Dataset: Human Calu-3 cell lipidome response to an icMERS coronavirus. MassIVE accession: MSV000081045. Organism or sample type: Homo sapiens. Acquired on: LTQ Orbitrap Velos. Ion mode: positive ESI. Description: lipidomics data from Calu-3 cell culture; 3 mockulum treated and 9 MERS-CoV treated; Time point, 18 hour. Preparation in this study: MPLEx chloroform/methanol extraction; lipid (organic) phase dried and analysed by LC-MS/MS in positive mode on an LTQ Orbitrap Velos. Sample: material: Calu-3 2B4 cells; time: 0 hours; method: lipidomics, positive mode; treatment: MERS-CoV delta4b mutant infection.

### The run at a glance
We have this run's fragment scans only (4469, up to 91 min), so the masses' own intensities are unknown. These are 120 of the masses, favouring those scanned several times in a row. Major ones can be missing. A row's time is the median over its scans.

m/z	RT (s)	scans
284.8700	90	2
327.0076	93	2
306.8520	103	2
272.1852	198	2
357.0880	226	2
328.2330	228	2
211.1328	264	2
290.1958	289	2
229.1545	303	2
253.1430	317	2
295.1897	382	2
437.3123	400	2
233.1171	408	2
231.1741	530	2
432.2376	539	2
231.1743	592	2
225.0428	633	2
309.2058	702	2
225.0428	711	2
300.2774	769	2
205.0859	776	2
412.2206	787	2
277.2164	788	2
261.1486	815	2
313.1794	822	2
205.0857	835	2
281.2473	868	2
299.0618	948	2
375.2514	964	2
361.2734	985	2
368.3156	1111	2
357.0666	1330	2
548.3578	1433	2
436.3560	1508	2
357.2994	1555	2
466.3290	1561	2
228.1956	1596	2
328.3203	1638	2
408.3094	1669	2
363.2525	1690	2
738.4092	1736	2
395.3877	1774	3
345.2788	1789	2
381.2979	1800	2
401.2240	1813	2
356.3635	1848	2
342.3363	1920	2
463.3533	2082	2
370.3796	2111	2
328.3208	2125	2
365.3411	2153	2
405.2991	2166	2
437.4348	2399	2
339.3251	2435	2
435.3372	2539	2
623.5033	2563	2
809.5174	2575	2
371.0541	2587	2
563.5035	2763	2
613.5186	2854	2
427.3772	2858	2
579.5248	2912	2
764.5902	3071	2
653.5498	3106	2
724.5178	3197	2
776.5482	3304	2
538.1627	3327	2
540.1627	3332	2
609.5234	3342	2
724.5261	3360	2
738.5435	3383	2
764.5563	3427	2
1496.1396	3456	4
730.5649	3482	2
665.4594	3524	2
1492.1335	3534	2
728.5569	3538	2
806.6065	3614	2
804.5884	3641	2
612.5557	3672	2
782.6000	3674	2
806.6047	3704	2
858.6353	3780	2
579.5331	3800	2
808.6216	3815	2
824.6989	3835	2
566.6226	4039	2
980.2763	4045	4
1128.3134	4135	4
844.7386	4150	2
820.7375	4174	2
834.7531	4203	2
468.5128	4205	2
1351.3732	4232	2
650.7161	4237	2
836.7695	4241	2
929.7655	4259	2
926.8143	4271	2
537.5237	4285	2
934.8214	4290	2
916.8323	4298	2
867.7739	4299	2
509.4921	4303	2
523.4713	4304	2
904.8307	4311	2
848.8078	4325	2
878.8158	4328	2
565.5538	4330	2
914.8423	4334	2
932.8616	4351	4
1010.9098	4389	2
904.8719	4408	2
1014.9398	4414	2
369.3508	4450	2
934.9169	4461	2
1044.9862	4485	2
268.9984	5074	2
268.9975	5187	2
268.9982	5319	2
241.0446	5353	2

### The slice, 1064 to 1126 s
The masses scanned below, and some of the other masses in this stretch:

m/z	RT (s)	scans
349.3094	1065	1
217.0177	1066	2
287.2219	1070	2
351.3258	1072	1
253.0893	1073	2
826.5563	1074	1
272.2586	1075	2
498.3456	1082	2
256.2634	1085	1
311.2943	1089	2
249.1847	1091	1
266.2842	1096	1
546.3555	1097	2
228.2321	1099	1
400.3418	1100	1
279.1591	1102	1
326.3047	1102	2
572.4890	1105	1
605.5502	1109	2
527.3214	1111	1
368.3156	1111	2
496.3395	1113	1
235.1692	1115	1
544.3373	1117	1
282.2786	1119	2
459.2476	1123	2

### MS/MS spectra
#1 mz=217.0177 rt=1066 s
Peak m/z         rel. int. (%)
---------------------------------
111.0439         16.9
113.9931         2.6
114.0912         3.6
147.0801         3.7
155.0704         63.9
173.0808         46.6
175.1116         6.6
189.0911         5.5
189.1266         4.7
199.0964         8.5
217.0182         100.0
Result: Fragments with one fitting formula: 111.0439 C6H7O2+.

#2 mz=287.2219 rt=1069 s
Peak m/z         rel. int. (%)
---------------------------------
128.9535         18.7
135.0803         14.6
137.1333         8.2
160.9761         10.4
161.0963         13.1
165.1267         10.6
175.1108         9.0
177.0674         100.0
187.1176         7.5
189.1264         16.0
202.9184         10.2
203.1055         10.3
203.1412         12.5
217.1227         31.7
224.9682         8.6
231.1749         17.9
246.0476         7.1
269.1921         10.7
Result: Composition C16H31O4+; not identified further. This scan alone may not settle the call.

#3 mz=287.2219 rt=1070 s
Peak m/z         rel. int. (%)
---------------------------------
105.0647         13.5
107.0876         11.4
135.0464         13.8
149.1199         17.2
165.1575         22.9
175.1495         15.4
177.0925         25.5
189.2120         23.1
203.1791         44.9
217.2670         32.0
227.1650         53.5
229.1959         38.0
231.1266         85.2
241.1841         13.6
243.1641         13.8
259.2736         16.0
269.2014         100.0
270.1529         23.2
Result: Composition C16H31O4+; not identified further. This scan alone may not settle the call. Some main peaks are unassigned, so the spectrum may be mixed.

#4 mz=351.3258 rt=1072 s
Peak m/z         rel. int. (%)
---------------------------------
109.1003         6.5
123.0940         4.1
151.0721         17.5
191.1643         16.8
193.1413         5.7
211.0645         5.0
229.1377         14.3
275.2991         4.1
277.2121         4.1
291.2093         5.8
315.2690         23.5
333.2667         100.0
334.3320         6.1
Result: Best ion formula, uncertain: C23H43O2+. This scan alone may not settle the call. Some main peaks are unassigned, so the spectrum may be mixed.

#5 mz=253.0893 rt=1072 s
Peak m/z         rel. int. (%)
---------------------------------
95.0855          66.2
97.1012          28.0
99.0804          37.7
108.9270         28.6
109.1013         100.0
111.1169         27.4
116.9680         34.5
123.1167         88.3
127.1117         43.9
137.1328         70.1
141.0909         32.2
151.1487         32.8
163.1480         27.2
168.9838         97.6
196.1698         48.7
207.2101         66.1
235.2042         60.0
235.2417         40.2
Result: Fragments with one fitting formula: 141.0909 C8H13O2+, 127.1117 C8H15O+, 123.1167 C9H15+, 111.1169 C8H15+, 109.1013 C8H13+, 99.0804 C6H11O+, 97.1012 C7H13+, 95.0855 C7H11+.

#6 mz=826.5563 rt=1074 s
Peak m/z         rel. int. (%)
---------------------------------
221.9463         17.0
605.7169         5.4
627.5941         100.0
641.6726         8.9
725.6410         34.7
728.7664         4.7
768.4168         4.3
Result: Probably PS 37:1, C43H82NO10P, as [M+Na]+. This ion alone may not settle the call. Confidence 0.88.

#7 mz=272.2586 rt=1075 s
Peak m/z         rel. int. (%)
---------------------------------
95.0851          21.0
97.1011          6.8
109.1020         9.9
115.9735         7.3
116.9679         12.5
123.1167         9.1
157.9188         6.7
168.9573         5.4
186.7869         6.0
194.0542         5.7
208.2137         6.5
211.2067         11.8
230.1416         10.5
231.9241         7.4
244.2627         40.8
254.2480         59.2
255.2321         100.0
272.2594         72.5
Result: C16H34NO2+; most likely C16H33NO2 as [M+H]+. No structure assigned. Confidence 0.95.
Chance of each structure for C16H33NO2 [M+H]+:
  Myristoyl Ethanolamide, CCCCCCCCCCCCCC(=O)NCCO 17%
  none of these 83%
Assigned peaks:
  95.0851 C7H11+
  97.1011 C7H13+
  109.1020 C8H13+
  123.1167 C9H15+
  244.2627 C15H34NO+ (loss of CO)
  254.2480 C16H32NO+ (loss of H2O)
  255.2321 C16H31O2+ (loss of NH3)
  272.2594 C16H34NO2+ precursor

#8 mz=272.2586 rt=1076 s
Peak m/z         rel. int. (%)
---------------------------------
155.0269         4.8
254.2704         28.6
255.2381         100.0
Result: Best ion formula, uncertain: C16H34NO2+. Some main peaks are unassigned, so the spectrum may be mixed.

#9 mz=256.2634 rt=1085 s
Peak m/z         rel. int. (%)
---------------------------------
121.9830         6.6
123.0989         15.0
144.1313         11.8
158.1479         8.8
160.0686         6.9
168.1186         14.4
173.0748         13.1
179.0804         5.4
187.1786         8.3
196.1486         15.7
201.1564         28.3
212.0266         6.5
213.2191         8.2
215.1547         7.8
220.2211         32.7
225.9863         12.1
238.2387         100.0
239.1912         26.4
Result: Best ion formula, uncertain: C16H34NO+. Some main peaks are unassigned, so the spectrum may be mixed.

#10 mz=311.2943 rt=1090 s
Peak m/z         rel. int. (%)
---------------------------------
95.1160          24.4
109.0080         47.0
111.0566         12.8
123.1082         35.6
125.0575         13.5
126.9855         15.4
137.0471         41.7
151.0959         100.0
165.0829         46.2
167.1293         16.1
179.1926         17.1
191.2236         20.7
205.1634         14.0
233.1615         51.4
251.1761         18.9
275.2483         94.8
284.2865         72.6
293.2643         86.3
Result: Best ion formula, uncertain: C20H39O2+. Some main peaks are unassigned, so the spectrum may be mixed.

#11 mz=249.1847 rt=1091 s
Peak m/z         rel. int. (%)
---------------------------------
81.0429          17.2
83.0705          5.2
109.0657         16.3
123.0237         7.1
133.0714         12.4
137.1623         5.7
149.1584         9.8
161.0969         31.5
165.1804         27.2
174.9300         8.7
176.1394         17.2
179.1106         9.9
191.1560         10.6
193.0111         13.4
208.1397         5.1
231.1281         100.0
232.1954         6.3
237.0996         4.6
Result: Composition C16H25O2+; not identified further. This scan alone may not settle the call. Some main peaks are unassigned, so the spectrum may be mixed.

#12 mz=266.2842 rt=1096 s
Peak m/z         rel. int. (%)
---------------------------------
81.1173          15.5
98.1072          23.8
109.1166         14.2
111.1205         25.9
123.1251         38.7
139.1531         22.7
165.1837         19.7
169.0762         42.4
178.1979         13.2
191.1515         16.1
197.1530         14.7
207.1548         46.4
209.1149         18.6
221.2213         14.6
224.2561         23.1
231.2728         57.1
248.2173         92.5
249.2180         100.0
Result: Composition C18H36N+; not identified further. This scan alone may not settle the call. Some main peaks are unassigned, so the spectrum may be mixed.

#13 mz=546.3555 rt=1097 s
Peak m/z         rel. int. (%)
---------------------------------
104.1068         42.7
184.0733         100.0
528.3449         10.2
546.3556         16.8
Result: lysophosphatidylcholine; LPC 20:3; C28H52NO7P; [M+H]+.
Assigned peaks:
  104.1068 C5H14NO+
  184.0733 C5H15NO4P+
  528.3449 C28H51NO6P+ (loss of H2O)
  546.3556 C28H53NO7P+ precursor

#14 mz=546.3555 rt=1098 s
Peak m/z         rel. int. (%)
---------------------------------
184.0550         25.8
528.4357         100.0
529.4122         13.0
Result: Composition C28H53NO7P+; not identified further. This scan alone may not settle the call. Some main peaks are unassigned, so the spectrum may be mixed.

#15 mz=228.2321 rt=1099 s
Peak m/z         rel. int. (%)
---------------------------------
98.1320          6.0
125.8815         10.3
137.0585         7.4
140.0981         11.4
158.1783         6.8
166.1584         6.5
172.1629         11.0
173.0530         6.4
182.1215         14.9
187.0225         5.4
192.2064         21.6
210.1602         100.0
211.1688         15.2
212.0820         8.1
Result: Best ion formula, uncertain: C14H30NO+. This scan alone may not settle the call. Some main peaks are unassigned, so the spectrum may be mixed.

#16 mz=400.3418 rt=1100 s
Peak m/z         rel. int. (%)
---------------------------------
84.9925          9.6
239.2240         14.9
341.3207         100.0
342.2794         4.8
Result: Best ion formula, uncertain: C23H46NO4+. This scan alone may not settle the call. Some main peaks are unassigned, so the spectrum may be mixed.

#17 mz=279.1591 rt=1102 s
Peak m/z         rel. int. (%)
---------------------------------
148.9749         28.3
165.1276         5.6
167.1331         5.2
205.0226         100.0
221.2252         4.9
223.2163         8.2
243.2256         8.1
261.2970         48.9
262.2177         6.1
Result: Composition C16H23O4+; not identified further. This scan alone may not settle the call. Some main peaks are unassigned, so the spectrum may be mixed.

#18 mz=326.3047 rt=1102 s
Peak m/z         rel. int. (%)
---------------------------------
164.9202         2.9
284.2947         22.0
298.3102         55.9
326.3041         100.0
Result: Composition C20H40NO2+; not identified further. Confidence 1.00.
Assigned peaks:
  284.2947 C18H38NO+ (loss of C2H2O)
  298.3102 C19H40NO+ (loss of CO)
  326.3041 C20H40NO2+ precursor

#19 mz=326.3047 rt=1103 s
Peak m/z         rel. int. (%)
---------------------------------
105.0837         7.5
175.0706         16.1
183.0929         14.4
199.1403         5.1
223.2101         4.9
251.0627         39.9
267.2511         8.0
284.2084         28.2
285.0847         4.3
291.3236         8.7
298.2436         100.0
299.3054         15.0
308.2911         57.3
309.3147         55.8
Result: Composition C20H40NO2+; not identified further. Some main peaks are unassigned, so the spectrum may be mixed.

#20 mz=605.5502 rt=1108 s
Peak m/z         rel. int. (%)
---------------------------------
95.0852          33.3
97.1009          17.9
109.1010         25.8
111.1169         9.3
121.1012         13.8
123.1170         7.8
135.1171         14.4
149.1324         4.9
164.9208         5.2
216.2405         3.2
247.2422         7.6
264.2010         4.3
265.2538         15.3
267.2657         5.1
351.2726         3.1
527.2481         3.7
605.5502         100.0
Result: Composition C39H73O4+; not identified further. Confidence 1.00.
Assigned peaks:
  95.0852 C7H11+
  97.1009 C7H13+
  109.1010 C8H13+
  111.1169 C8H15+
  121.1012 C9H13+
  123.1170 C9H15+
  135.1171 C10H15+
  149.1324 C11H17+
  247.2422 C18H31+
  605.5502 C39H73O4+ precursor

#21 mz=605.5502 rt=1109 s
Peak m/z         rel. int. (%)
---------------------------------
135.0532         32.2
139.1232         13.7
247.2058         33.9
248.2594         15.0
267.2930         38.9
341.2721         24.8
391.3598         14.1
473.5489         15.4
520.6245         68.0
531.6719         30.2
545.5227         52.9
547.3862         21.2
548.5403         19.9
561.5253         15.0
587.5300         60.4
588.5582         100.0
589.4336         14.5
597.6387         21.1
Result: Composition C39H73O4+; not identified further. This scan alone may not settle the call. Some main peaks are unassigned, so the spectrum may be mixed.

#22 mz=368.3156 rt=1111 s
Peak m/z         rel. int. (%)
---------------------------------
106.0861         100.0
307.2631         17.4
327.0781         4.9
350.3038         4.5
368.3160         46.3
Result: Probably FA 18:2 amide of diethanolamine, C22H41NO3, as [M+H]+. Confidence 0.75.
Assigned peaks:
  106.0861 C4H12NO2+
  307.2631 C20H35O2+ (loss of C2H7NO)
  350.3038 C22H40NO2+ (loss of H2O)
  368.3160 C22H42NO3+ precursor

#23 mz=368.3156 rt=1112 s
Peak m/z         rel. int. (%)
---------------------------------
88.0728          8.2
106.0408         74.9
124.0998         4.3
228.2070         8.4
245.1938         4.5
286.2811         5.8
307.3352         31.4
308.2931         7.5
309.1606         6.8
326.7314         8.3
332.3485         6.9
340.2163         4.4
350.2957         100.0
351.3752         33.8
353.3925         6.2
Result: Composition C22H42NO3+; not identified further. This scan alone may not settle the call. Some main peaks are unassigned, so the spectrum may be mixed.

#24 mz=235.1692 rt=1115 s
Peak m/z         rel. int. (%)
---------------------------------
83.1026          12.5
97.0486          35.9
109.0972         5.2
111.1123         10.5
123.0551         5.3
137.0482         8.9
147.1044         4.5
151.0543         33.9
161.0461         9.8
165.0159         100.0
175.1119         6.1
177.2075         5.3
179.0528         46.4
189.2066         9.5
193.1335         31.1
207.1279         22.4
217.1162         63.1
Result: Composition C15H23O2+; not identified further. This scan alone may not settle the call. Some main peaks are unassigned, so the spectrum may be mixed.

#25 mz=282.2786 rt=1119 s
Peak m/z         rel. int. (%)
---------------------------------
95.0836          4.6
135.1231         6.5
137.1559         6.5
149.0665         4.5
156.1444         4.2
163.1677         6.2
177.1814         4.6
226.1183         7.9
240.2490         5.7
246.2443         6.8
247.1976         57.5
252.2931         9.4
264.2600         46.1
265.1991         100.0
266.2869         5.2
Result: Best ion formula, uncertain: C18H36NO+. Some main peaks are unassigned, so the spectrum may be mixed.

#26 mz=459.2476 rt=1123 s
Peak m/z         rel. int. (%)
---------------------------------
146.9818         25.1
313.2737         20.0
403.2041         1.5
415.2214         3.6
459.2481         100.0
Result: Tentatively C=COP(=O)(O)OCC(O)COC(=O)CCCCCCCCCCCCCCC or a related isomer (C21H41O7P, [M+Na]+). Confidence 0.51. Likely class: Glycerophospholipids.
Chance of each structure for C21H41O7P [M+Na]+:
  C=COP(=O)(O)OCC(O)COC(=O)CCCCCCCCCCCCCCC 25%
  CCCCCCCCCCCCCCCC(=O)OCC(O)COP1(=O)OCCO1 (in silico) 10%
  none of these 65%
Assigned peaks:
  146.9818 C2H5NaO4P+
  313.2737 C19H37O3+
  415.2214 C19H37NaO6P+ (loss of C2H4O)
  459.2481 C21H41NaO7P+ precursor

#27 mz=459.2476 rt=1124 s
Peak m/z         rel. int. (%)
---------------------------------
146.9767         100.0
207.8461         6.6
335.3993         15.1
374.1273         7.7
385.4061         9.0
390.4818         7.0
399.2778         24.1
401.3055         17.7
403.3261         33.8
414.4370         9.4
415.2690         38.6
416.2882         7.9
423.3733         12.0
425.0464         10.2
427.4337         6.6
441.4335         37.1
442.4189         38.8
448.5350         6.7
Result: Best ion formula, uncertain: C21H41NaO7P+. This scan alone may not settle the call.

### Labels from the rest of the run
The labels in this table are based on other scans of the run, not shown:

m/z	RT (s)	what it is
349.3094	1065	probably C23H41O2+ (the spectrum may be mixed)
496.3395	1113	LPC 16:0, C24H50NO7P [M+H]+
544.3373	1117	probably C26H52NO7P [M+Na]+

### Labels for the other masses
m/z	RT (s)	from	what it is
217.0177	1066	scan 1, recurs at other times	no label (perhaps background, or a peak's tail)
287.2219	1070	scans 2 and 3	probably C16H31O4+
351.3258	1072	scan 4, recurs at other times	tentatively C23H43O2+ (the spectrum may be mixed) (perhaps background, or a peak's tail)
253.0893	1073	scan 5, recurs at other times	no label (perhaps background, or a peak's tail)
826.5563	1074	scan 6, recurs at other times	likely PS 37:1, C43H82NO10P [M+Na]+ (perhaps background, or a peak's tail)
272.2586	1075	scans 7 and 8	probably C16H33NO2 [M+H]+
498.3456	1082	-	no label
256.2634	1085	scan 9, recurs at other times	tentatively C16H34NO+ (the spectrum may be mixed) (perhaps background, or a peak's tail)
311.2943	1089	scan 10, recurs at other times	tentatively C20H39O2+ (the spectrum may be mixed) (perhaps background, or a peak's tail)
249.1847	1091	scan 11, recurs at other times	probably C16H25O2+ (the spectrum may be mixed) (perhaps background, or a peak's tail)
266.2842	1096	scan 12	probably C18H36N+ (the spectrum may be mixed)
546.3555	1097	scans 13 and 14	LPC 20:3, C28H52NO7P [M+H]+
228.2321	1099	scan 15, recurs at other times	tentatively C14H30NO+ (the spectrum may be mixed) (perhaps background, or a peak's tail)
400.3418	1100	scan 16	tentatively C23H46NO4+ (the spectrum may be mixed)
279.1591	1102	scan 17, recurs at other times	probably C16H23O4+ (the spectrum may be mixed) (perhaps background, or a peak's tail)
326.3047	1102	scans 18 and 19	C20H40NO2+
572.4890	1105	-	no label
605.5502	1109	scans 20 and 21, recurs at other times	C39H73O4+ (perhaps background, or a peak's tail)
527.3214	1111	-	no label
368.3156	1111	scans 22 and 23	likely FA 18:2 amide of diethanolamine, C22H41NO3 [M+H]+, usually a lab contaminant
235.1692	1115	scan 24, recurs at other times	probably C15H23O2+ (the spectrum may be mixed) (perhaps background, or a peak's tail)
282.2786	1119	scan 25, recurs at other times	tentatively C18H36NO+ (the spectrum may be mixed) (perhaps background, or a peak's tail)
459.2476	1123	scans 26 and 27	tentatively C=COP(=O)(O)OCC(O)COC(=O)CCCCCCCCCCCCCCC or an isomer, C21H41O7P [M+Na]+